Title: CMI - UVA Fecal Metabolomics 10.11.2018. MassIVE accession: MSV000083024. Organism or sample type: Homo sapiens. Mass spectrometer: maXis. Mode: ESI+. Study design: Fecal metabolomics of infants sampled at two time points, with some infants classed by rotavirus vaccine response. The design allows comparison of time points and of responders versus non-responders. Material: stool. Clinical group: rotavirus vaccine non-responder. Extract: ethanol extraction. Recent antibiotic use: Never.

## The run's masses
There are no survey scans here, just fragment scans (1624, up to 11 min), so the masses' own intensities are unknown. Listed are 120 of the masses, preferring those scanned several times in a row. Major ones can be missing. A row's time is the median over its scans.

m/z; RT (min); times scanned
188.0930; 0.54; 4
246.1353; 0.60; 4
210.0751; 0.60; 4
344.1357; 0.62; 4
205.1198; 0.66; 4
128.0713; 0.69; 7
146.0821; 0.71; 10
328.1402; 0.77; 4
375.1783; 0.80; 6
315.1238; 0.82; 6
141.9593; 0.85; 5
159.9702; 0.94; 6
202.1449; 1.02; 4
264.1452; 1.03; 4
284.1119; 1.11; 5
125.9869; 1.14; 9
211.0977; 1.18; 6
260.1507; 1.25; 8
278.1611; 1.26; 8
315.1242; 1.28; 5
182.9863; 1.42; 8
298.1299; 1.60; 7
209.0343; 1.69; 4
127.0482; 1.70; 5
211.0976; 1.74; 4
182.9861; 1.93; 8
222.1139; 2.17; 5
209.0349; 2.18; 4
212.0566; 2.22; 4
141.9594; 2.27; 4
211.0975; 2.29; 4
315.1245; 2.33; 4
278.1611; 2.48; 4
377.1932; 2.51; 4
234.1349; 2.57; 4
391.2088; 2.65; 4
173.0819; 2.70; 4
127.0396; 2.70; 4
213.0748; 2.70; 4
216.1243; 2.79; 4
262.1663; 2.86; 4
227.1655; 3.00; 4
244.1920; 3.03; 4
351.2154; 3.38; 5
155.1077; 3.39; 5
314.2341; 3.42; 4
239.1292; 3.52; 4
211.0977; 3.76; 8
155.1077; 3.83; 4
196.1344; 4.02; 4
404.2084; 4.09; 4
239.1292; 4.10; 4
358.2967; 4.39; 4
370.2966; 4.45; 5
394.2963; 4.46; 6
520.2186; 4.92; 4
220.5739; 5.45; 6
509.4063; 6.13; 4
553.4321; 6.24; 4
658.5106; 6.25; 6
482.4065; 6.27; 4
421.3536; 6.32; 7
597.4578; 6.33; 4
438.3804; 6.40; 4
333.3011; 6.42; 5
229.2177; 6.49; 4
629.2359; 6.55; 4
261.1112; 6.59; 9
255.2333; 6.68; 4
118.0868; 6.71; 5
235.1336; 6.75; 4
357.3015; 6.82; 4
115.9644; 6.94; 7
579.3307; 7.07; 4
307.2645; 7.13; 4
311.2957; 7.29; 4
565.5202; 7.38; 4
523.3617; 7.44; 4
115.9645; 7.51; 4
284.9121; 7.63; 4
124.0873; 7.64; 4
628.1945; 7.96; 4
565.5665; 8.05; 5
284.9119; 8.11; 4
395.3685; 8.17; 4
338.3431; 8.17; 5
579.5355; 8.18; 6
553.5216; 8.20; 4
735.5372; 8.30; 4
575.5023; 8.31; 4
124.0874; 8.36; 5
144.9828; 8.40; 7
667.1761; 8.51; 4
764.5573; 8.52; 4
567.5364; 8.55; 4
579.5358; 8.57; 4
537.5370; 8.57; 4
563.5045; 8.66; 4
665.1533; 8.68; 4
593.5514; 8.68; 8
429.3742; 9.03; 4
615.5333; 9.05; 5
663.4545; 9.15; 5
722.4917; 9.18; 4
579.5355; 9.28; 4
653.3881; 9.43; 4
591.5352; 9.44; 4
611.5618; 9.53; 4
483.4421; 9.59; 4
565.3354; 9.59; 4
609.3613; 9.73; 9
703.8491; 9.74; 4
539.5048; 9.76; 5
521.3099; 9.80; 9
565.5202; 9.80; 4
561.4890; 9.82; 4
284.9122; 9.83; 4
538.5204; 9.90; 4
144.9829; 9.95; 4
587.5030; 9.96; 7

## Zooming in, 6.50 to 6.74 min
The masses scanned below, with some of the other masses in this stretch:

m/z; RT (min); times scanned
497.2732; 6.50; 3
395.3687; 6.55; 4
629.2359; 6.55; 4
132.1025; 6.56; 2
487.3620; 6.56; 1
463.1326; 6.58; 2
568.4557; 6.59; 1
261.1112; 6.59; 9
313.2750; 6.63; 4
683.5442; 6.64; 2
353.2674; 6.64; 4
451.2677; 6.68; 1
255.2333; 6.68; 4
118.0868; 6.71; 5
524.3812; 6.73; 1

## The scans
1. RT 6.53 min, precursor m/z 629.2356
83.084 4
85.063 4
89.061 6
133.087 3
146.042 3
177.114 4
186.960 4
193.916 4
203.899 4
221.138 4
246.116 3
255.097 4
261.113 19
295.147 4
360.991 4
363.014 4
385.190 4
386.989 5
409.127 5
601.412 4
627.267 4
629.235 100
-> By mass alone: 133.087 C6H13O3+. Commonly read as 133.087 (polyethylene glycol unit), though other structures fit. Formula: undetermined. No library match.

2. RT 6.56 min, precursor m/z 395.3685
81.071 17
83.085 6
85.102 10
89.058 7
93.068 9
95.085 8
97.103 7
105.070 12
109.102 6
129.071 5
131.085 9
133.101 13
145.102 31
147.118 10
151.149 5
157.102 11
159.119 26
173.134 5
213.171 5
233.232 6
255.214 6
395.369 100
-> Tentative composition C29H47+. Class: Steroids and steroid derivatives.
Peak assignments: 81.071 C6H9+ | 83.085 C6H11+ | 85.102 C6H13+ | 95.085 C7H11+ | 97.103 C7H13+ | 105.070 C8H9+ | 109.102 C8H13+ | 129.071 C10H9+ | 133.101 C10H13+ | 145.102 C11H13+ | 147.118 C11H15+ | 151.149 C11H19+ | 157.102 C12H13+ | 173.134 C13H17+ | 395.369 C29H47+ precursor
Candidates, with the chance of each: Ikshusterol, CCC(CCC(C)C1CCC2C3C(O)C=C4CC(O)CCC4(C)C3CCC12C)C(C)C as [M+H-2H2O]+, p=0.19 | Stigmast-4-ene-3,6-diol, CCC(CCC(C)C1CCC2C3CC(O)C4=CC(O)CCC4(C)C3CCC12C)C(C)C as [M+H-2H2O]+, p=0.04 | CCC(CCC(C)C1CCC2C3C=CC4=CC=CCC4(C)C3CCC12C)C(C)C as [M+H]+, p=0.04 | none of these, p=0.73

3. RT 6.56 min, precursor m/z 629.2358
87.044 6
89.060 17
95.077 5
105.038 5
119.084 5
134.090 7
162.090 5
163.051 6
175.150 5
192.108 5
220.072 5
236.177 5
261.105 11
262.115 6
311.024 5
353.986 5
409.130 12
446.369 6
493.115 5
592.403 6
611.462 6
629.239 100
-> By mass alone: 89.060 C4H9O2+, 87.044 C4H7O2+. Commonly read as 89.060 (polyethylene glycol unit), though other structures fit. Formula: undetermined. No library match.

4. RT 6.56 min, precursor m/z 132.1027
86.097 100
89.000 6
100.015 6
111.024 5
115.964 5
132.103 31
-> Likely formula C6H13NO2 ([M+H]+, ion C6H14NO2+). Class: Carboxylic acids and derivatives. This scan alone may not settle the call.
Peak assignments: 86.097 C5H12N+ (CH2O2 lost) | 132.103 C6H14NO2+ precursor
Candidates for C6H13NO2 [M+H]+, with the chance of each: Leucine, CC(C)CC(N)C(=O)O, p=0.47 | Isoleucine, CCC(C)C(N)C(=O)O, p=0.06 | none of these, p=0.47

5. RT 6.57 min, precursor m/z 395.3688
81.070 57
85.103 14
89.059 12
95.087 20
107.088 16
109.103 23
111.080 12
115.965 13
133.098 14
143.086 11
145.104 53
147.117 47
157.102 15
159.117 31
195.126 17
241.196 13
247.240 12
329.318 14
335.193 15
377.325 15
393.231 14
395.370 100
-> Composition C29H47+; not identified further.

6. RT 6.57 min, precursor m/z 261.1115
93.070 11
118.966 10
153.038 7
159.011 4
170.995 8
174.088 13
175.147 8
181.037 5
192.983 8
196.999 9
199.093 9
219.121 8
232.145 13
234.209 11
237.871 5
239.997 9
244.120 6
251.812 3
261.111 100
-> Tentative composition C13H18NaO4+. This scan alone may not settle the call.

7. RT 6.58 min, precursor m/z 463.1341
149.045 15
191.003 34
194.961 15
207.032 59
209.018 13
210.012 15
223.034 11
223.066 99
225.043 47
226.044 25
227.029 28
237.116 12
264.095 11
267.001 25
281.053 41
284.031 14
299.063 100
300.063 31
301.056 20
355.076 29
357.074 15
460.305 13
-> Formula: undetermined. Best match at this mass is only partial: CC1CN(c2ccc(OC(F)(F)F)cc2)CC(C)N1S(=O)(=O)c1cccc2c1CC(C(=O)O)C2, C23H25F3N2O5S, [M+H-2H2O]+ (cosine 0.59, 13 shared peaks).

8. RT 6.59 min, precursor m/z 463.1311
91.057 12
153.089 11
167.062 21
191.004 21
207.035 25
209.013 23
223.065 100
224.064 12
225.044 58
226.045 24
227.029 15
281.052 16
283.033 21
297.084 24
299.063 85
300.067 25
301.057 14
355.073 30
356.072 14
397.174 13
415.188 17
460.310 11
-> Formula: undetermined. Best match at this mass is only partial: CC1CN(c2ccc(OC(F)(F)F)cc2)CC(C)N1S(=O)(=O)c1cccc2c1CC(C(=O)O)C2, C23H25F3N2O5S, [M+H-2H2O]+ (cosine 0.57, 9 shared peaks).

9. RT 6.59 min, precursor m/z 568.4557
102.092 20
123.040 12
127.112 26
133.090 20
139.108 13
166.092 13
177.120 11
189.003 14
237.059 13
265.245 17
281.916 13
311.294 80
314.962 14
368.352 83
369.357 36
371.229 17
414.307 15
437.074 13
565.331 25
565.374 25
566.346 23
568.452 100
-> By mass alone: 102.092 C5H12NO+. Formula: undetermined. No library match.

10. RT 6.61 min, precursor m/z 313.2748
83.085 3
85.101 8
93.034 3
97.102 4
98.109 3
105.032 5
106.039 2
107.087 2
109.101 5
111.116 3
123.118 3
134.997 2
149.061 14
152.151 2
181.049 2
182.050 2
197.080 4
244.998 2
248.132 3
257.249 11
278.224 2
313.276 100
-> Composition C19H37O3+; not identified further.

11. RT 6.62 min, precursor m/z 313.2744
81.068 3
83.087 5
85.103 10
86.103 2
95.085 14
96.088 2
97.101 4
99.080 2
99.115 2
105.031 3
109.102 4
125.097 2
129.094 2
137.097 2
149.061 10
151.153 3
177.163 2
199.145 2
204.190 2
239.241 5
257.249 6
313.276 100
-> Composition C19H37O3+; not identified further. This scan alone may not settle the call.

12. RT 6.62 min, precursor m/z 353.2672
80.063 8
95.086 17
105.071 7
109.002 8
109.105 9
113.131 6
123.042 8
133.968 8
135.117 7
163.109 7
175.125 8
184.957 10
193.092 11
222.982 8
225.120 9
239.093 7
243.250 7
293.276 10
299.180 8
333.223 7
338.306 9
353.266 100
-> Composition C19H38NaO4+; not identified further. This ion alone may not settle the call.

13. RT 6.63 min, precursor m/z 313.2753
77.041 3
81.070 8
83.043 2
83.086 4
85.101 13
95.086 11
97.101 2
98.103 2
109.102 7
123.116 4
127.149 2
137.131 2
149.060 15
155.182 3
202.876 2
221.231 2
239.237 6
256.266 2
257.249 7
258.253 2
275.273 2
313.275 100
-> Composition C19H37O3+; not identified further.
Peak assignments: 81.070 C6H9+ | 83.086 C6H11+ | 85.101 C6H13+ | 95.086 C7H11+ | 97.101 C7H13+ | 109.102 C8H13+ | 127.149 C9H19+ | 239.237 C16H31O+ (C3H6O2 lost) | 257.249 C16H33O2+ (C3H4O lost) | 313.275 C19H37O3+ precursor

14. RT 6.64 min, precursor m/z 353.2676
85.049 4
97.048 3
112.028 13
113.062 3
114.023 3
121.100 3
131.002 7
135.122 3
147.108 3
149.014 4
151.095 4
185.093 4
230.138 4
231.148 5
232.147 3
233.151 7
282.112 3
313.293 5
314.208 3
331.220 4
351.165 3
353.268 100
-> Composition C19H38NaO4+; not identified further. This ion alone may not settle the call.

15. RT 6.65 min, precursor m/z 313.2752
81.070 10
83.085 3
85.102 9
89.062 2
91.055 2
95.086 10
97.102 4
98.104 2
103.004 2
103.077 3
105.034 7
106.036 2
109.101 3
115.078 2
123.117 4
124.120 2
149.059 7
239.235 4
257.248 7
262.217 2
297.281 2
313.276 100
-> Composition C19H37O3+; not identified further.

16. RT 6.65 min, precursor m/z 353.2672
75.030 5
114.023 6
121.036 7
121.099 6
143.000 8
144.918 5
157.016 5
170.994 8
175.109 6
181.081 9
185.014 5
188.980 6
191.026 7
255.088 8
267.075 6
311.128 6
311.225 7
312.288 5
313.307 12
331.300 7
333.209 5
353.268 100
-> Composition C19H38NaO4+; not identified further. This ion alone may not settle the call.

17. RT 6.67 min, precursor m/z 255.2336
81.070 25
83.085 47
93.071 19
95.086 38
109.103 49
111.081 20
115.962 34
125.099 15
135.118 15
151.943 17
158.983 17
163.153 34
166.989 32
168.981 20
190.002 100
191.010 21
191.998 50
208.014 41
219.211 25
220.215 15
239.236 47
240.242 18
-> Tentative composition C16H31O2+. Much of the strong signal is not assigned to this ion.

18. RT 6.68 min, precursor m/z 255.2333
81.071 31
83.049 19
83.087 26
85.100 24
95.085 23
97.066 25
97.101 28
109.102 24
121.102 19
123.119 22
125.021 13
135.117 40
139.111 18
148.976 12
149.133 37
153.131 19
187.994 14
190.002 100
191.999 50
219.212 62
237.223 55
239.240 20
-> Composition C16H31O2+; not identified further.
Peak assignments: 81.071 C6H9+ | 83.049 C5H7O+ | 83.087 C6H11+ | 95.085 C7H11+ | 97.066 C6H9O+ | 97.101 C7H13+ | 109.102 C8H13+ | 121.102 C9H13+ | 135.117 C10H15+ | 219.212 C16H27+ (2 H2O lost) | 237.223 C16H29O+ (H2O lost)

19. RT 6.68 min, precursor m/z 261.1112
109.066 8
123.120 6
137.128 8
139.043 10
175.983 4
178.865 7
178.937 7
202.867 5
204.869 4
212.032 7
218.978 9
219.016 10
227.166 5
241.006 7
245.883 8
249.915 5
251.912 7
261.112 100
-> Tentative composition C13H18NaO4+. This scan alone may not settle the call.

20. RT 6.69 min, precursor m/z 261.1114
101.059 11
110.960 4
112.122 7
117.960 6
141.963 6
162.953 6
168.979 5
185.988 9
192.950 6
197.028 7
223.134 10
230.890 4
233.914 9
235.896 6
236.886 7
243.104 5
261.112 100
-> Tentative composition C13H18NaO4+. This scan alone may not settle the call.

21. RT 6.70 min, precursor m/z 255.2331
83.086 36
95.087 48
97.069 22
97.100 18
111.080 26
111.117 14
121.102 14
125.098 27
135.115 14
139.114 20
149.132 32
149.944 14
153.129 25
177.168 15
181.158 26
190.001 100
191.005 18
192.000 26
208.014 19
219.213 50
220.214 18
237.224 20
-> Composition C16H31O2+; not identified further. Much of the strong signal is not assigned to this ion.

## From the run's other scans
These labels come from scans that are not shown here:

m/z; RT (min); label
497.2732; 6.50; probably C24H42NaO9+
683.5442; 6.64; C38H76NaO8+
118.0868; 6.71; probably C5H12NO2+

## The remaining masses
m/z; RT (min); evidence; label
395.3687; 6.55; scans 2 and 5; tentatively C29H47+
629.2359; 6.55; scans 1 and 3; no label
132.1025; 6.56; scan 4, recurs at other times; probably C6H13NO2 [M+H]+ (perhaps background, or a peak's tail)
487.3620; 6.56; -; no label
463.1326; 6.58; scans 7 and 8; no label
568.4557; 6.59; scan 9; no label
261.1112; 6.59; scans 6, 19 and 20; tentatively C13H18NaO4+
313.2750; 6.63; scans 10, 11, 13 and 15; probably C19H37O3+
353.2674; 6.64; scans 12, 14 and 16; probably C19H38NaO4+
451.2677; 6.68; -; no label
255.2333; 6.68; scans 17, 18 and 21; tentatively C16H31O2+ (the spectrum may be mixed)
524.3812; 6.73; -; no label